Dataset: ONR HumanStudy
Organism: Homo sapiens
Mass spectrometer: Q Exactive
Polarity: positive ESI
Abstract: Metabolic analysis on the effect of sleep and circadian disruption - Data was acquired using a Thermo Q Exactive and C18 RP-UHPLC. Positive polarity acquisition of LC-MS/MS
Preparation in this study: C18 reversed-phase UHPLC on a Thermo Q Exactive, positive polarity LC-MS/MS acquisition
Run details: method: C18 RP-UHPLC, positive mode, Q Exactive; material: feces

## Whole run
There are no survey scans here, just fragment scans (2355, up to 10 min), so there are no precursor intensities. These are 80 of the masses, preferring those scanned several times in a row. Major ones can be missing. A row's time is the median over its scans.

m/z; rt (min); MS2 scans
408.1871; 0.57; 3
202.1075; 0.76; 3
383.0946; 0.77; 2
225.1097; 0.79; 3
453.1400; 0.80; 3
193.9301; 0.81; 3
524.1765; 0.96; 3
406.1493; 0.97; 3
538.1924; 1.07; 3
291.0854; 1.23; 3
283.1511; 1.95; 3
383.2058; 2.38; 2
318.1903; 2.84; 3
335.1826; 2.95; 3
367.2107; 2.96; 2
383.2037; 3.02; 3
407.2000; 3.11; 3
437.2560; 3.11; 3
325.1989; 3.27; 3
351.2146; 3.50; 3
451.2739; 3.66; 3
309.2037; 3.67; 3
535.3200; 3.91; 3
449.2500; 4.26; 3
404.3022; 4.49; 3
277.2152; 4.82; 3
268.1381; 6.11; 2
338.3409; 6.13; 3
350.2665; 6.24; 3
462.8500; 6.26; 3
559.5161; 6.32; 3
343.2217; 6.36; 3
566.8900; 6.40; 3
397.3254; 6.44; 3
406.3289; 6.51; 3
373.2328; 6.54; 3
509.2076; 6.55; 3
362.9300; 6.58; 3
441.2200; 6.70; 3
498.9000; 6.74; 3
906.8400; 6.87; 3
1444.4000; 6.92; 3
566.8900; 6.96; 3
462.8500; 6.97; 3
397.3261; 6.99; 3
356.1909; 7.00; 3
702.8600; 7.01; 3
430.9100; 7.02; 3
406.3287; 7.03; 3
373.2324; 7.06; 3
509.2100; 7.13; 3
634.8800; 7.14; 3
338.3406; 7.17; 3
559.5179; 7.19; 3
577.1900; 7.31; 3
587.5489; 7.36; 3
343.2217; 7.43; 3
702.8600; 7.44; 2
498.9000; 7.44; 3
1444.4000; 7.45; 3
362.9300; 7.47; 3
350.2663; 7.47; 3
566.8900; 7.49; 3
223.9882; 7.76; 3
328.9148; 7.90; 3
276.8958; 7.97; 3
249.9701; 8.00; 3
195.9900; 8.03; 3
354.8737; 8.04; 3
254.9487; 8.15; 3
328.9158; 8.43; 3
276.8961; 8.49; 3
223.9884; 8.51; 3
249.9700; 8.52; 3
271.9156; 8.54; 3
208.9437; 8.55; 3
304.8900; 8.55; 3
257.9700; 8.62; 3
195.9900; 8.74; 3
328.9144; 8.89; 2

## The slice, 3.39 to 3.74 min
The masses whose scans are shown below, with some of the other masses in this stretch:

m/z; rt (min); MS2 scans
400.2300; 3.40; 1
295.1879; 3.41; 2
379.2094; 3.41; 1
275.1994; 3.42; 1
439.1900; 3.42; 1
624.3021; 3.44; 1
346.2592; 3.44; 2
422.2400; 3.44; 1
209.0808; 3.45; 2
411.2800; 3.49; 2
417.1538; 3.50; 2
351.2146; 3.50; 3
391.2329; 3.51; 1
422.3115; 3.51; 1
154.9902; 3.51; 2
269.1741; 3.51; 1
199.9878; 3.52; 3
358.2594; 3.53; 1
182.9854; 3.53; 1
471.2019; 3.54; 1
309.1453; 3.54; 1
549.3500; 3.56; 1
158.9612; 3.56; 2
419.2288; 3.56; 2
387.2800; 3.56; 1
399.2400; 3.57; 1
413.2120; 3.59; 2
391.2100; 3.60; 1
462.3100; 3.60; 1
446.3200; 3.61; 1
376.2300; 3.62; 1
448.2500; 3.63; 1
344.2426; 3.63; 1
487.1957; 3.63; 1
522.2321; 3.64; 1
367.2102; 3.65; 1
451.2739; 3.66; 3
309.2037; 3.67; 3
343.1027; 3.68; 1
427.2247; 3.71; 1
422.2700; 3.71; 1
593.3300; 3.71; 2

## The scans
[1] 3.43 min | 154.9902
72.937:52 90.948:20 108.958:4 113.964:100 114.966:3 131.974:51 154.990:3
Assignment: Likely inorganic or metal-containing ion.

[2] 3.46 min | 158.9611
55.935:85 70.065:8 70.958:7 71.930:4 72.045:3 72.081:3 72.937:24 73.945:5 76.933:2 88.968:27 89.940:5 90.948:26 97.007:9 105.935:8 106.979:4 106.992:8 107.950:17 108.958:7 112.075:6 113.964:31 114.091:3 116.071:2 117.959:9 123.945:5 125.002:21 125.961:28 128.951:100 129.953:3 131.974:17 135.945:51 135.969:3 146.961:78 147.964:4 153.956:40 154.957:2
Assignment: Likely inorganic or metal-containing ion.

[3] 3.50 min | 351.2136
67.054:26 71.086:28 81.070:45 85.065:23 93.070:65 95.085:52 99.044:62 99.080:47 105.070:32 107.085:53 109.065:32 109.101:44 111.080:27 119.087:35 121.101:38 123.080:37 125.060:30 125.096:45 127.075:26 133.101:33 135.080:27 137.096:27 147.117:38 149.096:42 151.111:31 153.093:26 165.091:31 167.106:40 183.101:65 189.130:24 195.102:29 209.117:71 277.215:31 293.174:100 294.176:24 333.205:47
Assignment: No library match. Ranked ion formulas (unconfirmed): C20H31O5+ 0.77. If C20H31O5+: assigned ions: 333.205 C20H29O4+, 293.174 C17H25O4+, 277.215 C18H29O2+, 209.117 C12H17O3+, 195.102 C11H15O3+, 183.101 C10H15O3+, 167.106 C10H15O2+, 165.091 C10H13O2+, 151.111 C10H15O+, 149.096 C10H13O+, 147.117 C11H15+, 137.096 C9H13O+, 135.080 C9H11O+, 133.101 C10H13+, 127.075 C7H11O2+, 125.060 C7H9O2+, 121.101 C9H13+, 111.080 C7H11O+, 109.101 C8H13+, 109.065 C7H9O+, 107.085 C8H11+, 105.070 C8H9+, 99.080 C6H11O+, 99.044 C5H7O2+, 95.085 C7H11+, 93.070 C7H9+, 85.065 C5H9O+, 81.070 C6H9+, 71.086 C5H11+, 67.054 C5H7+. Neutral losses: H2O to 333.205, C2H2O3 to 277.215.

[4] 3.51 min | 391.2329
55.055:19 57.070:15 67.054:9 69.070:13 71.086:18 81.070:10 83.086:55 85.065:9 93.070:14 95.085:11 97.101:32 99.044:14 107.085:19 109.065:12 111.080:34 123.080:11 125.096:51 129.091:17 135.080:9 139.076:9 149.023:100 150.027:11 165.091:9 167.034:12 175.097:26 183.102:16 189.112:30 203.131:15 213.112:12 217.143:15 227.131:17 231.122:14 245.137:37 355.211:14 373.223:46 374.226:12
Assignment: Best ion formula, uncertain: C19H35O8+.
Peaks: 373.223 = C19H33O7+; 355.211 = C19H31O6+; 245.137 = C12H21O5+; 231.122 = C11H19O5+; 217.143 = C11H21O4+; 213.112 = C11H17O4+; 189.112 = C9H17O4+; 183.102 = C10H15O3+; 175.097 = C8H15O4+; 167.034 = C8H7O4+; 165.091 = C10H13O2+; 149.023 = C8H5O3+; 139.076 = C8H11O2+; 135.080 = C9H11O+; 129.091 = C7H13O2+; 111.080 = C7H11O+; 109.065 = C7H9O+; 107.085 = C8H11+; 99.044 = C5H7O2+; 97.101 = C7H13+; 95.085 = C7H11+; 93.070 = C7H9+; 85.065 = C5H9O+; 83.086 = C6H11+; 81.070 = C6H9+; 71.086 = C5H11+; 69.070 = C5H9+; 67.054 = C5H7+; 57.070 = C4H9+; 55.055 = C4H7+

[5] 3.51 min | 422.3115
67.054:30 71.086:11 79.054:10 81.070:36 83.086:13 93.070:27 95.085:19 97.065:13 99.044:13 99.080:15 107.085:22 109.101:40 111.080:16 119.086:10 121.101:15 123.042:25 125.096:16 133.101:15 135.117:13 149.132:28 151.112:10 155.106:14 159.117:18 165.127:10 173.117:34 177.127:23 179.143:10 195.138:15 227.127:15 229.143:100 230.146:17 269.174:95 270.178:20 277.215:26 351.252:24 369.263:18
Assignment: Likely the lipid MG 18:1;O3 (C21H40O7, [M+NH4]+).
Peaks: 369.263 = C21H37O5+; 351.252 = C21H35O4+; 277.215 = C18H29O2+; 229.143 = C12H21O4+; 227.127 = C12H19O4+; 195.138 = C12H19O2+; 179.143 = C12H19O+; 177.127 = C12H17O+; 173.117 = C9H17O3+; 165.127 = C11H17O+; 159.117 = C12H15+; 155.106 = C9H15O2+; 151.112 = C10H15O+; 149.132 = C11H17+; 135.117 = C10H15+; 133.101 = C10H13+; 121.101 = C9H13+; 119.086 = C9H11+; 111.080 = C7H11O+; 109.101 = C8H13+; 107.085 = C8H11+; 99.080 = C6H11O+; 99.044 = C5H7O2+; 97.065 = C6H9O+; 95.085 = C7H11+; 93.070 = C7H9+; 83.086 = C6H11+; 81.070 = C6H9+; 79.054 = C6H7+; 71.086 = C5H11+; 67.054 = C5H7+

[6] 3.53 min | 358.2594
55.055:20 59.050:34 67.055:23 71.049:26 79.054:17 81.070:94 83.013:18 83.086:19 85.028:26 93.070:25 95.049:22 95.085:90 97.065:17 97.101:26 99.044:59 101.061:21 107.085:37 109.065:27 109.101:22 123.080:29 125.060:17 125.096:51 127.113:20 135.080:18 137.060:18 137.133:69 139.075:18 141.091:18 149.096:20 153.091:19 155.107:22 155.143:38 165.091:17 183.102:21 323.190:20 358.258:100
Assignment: Best ion formula, uncertain: C19H36NO5+.
Peaks: 358.258 = C19H36NO5+ precursor; 183.102 = C10H15O3+; 165.091 = C10H13O2+; 155.143 = C10H19O+; 155.107 = C9H15O2+; 153.091 = C9H13O2+; 149.096 = C10H13O+; 141.091 = C8H13O2+; 139.075 = C8H11O2+; 137.133 = C10H17+; 137.060 = C8H9O2+; 135.080 = C9H11O+; 125.060 = C7H9O2+; 109.101 = C8H13+; 109.065 = C7H9O+; 107.085 = C8H11+; 101.061 = C5H9O2+; 99.044 = C5H7O2+; 97.101 = C7H13+; 97.065 = C6H9O+; 95.085 = C7H11+; 95.049 = C6H7O+; 93.070 = C7H9+; 85.028 = C4H5O2+; 83.086 = C6H11+; 83.013 = C4H3O2+; 81.070 = C6H9+; 79.054 = C6H7+; 71.049 = C4H7O+; 67.055 = C5H7+; 59.050 = C3H7O+; 55.055 = C4H7+

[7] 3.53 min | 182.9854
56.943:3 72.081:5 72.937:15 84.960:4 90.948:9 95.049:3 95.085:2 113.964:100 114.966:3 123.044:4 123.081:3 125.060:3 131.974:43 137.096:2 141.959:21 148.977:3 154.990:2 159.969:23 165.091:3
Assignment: Likely inorganic or metal-containing ion.

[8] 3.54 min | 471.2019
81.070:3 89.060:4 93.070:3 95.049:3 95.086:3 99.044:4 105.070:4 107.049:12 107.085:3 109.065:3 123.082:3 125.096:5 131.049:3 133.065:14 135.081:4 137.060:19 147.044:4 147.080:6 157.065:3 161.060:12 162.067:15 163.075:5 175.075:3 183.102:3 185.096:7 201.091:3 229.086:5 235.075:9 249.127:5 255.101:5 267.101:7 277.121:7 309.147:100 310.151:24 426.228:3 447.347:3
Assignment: Best ion formula, uncertain: C26H31O8+.
Peaks: 309.147 = C20H21O3+; 277.121 = C19H17O2+; 267.101 = C17H15O3+; 255.101 = C16H15O3+; 249.127 = C18H17O+; 235.075 = C16H11O2+; 229.086 = C14H13O3+; 185.096 = C13H13O+; 163.075 = C10H11O2+; 161.060 = C10H9O2+; 147.080 = C10H11O+; 147.044 = C9H7O2+; 137.060 = C8H9O2+; 133.065 = C9H9O+; 107.049 = C7H7O+; 105.070 = C8H9+; 99.044 = C5H7O2+

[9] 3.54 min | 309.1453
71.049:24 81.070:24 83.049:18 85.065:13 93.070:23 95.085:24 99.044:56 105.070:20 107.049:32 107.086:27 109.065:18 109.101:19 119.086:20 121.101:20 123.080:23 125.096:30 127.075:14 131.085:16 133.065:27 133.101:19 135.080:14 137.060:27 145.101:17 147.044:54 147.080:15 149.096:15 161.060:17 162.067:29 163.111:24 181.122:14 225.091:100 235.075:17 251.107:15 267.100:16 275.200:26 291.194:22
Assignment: Best ion formula, uncertain: C15H21N2O5+. The call may need more than this one scan.
Peaks: 181.122 = C11H17O2+; 163.111 = C11H15O+; 161.060 = C10H9O2+; 149.096 = C10H13O+; 147.080 = C10H11O+; 147.044 = C9H7O2+; 145.101 = C11H13+; 137.060 = C8H9O2+; 135.080 = C9H11O+; 133.101 = C10H13+; 133.065 = C9H9O+; 131.085 = C10H11+; 127.075 = C7H11O2+; 121.101 = C9H13+; 119.086 = C9H11+; 109.101 = C8H13+; 109.065 = C7H9O+; 107.086 = C8H11+; 107.049 = C7H7O+; 105.070 = C8H9+; 99.044 = C5H7O2+; 95.085 = C7H11+; 93.070 = C7H9+; 85.065 = C5H9O+; 83.049 = C5H7O+; 81.070 = C6H9+; 71.049 = C4H7O+

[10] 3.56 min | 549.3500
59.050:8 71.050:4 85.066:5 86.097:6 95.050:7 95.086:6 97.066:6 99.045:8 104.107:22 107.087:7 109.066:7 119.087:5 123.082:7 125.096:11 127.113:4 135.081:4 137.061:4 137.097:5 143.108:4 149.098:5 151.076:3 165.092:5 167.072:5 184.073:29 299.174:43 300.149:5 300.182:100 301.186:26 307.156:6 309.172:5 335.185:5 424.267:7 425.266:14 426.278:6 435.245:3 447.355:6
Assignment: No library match. No formula scored well. Fragments with one fitting formula: 109.066 C7H9O+, 107.087 C8H11+, 104.107 C5H14NO+, 99.045 C5H7O2+, 97.066 C6H9O+, 95.086 C7H11+, 95.050 C6H7O+, 86.097 C5H12N+, 85.066 C5H9O+, 59.050 C3H7O+.

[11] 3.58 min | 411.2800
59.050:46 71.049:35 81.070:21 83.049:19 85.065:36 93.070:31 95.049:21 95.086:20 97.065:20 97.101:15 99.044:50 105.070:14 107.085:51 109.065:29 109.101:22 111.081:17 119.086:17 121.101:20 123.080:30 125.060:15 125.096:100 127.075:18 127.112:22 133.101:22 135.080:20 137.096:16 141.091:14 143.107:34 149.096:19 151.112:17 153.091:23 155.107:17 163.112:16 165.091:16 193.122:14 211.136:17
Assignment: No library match. No formula scored well. Fragments with one fitting formula: 133.101 C10H13+, 121.101 C9H13+, 119.086 C9H11+, 109.101 C8H13+, 107.085 C8H11+, 105.070 C8H9+, 97.101 C7H13+, 95.086 C7H11+, 93.070 C7H9+, 81.070 C6H9+, 59.050 C3H7O+.

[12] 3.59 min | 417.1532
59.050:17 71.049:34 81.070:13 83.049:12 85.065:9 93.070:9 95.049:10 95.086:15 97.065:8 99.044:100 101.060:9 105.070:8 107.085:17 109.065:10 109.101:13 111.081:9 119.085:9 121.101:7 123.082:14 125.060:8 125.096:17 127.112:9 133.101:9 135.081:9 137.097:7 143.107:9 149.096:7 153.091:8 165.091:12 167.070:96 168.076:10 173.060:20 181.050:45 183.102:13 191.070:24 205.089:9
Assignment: Likely formula C22H24O8 ([M+H]+, ion C22H25O8+). This scan alone may not settle the call.
Peaks: 191.070 = C11H11O3+; 183.102 = C10H15O3+; 181.050 = C9H9O4+; 173.060 = C11H9O2+; 167.070 = C9H11O3+; 165.091 = C10H13O2+; 153.091 = C9H13O2+; 149.096 = C10H13O+; 143.107 = C8H15O2+; 137.097 = C9H13O+; 135.081 = C9H11O+; 133.101 = C10H13+; 127.112 = C8H15O+; 125.060 = C7H9O2+; 121.101 = C9H13+; 119.085 = C9H11+; 111.081 = C7H11O+; 109.101 = C8H13+; 109.065 = C7H9O+; 107.085 = C8H11+; 105.070 = C8H9+; 101.060 = C5H9O2+; 99.044 = C5H7O2+; 97.065 = C6H9O+; 95.086 = C7H11+; 95.049 = C6H7O+; 93.070 = C7H9+; 85.065 = C5H9O+; 83.049 = C5H7O+; 81.070 = C6H9+; 71.049 = C4H7O+; 59.050 = C3H7O+
Chance of each structure: COc1cc(C2OCC3C(c4cc(OC)c5c(c4)OCO5)OCC23)cc(OC)c1O as [M+H]+ 0.06; COc1cc(C2OCC3C(c4cc(OC)c(O)c(OC)c4)OCC23)cc(C=O)c1O as [M+H]+ 0.03; Ciwujiatone, COc1cc(C(=O)C2COC(c3cc(OC)c(O)c(OC)c3)C2CO)cc(OC)c1O as [M+H-H2O]+ 0.03; 1-Acetoxypinoresinol, COc1cc(C2OCC3(OC(C)=O)C(c4ccc(O)c(OC)c4)OCC23)ccc1O as [M+H]+ 0.03; other 0.85

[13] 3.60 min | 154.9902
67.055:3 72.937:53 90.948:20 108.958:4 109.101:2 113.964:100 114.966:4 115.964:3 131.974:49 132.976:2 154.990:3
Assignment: Likely inorganic or metal-containing ion.

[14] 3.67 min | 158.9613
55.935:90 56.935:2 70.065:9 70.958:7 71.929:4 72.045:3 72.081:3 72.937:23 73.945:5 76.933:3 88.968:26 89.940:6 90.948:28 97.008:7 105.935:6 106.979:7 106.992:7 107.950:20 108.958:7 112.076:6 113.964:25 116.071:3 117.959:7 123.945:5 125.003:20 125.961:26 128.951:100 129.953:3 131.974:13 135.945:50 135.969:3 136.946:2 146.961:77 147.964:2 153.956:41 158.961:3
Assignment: Likely salt cluster ion.

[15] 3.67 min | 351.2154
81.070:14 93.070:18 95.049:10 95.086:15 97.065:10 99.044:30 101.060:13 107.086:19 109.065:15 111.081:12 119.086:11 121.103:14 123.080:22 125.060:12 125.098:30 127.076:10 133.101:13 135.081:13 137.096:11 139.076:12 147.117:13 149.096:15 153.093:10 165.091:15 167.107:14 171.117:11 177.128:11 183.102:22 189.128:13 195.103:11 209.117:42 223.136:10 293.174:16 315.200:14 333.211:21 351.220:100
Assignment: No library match. No formula scored well. Fragments with one fitting formula: 171.117 C13H15+, 147.117 C11H15+, 133.101 C10H13+, 119.086 C9H11+, 107.086 C8H11+, 95.086 C7H11+, 93.070 C7H9+, 81.070 C6H9+.

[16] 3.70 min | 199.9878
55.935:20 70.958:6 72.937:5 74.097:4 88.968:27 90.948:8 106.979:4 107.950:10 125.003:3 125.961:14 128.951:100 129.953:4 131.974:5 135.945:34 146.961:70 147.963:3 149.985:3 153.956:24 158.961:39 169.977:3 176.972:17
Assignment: Likely inorganic or metal-containing ion.

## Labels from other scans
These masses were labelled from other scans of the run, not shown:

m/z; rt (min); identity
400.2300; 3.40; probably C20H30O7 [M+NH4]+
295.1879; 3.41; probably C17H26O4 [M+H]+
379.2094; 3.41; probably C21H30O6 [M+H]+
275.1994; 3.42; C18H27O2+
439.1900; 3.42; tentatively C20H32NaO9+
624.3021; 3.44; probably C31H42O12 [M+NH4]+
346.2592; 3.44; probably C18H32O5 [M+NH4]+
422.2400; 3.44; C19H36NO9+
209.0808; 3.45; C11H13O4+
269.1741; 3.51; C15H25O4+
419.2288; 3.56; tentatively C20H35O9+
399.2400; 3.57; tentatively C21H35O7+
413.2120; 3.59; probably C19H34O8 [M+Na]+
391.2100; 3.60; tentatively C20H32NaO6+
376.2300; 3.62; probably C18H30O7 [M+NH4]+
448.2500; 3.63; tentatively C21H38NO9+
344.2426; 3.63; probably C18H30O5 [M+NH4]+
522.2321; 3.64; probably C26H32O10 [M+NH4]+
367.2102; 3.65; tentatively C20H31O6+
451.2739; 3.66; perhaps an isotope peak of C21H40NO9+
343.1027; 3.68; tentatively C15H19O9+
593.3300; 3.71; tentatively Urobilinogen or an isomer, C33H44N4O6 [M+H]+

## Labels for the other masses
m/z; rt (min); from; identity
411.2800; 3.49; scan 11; unknown
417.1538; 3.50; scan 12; probably C22H24O8 [M+H]+
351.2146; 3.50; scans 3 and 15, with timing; probably [M+Na]+ of the molecule that gives 346.2592 (C18H32O5)
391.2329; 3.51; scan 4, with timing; probably [M+H]+ of the molecule that gives 413.2120 (C19H34O8)
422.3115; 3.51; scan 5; likely MG 18:1;O3, C21H40O7 [M+NH4]+
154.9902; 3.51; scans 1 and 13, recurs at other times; probably an inorganic or metal-containing ion (perhaps background, or a peak's tail)
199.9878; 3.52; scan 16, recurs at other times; probably an inorganic or metal-containing ion (perhaps background, or a peak's tail)
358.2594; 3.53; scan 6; tentatively C19H36NO5+
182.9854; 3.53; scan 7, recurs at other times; probably an inorganic or metal-containing ion (perhaps background, or a peak's tail)
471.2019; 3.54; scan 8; tentatively C26H31O8+
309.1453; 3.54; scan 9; tentatively C15H21N2O5+
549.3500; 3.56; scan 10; unknown
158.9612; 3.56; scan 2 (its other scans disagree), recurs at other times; probably an inorganic or metal-containing ion (perhaps background, or a peak's tail)
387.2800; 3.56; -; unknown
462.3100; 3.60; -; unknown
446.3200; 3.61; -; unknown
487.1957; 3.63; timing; probably [M+H-H2O]+ of the molecule that gives 522.2321 (C26H32O10)
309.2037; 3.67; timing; probably [M+H-H2O]+ of the molecule that gives 344.2426 (C18H30O5)
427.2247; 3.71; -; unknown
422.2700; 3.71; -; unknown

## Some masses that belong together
- At 3.44 min, 2 masses probably come from one molecule, C18H32O5: 346.2592 [M+NH4]+ and 351.2146 [M+Na]+.
- At 3.59 min, 2 masses probably come from one molecule, C19H34O8: 413.2120 [M+Na]+ and 391.2329 [M+H]+.
- At 3.63 min, 2 masses probably come from one molecule, C18H30O5: 344.2426 [M+NH4]+ and 309.2037 [M+H-H2O]+.
- At 3.64 min, 2 masses probably come from one molecule, C26H32O10: 522.2321 [M+NH4]+ and 487.1957 [M+H-H2O]+.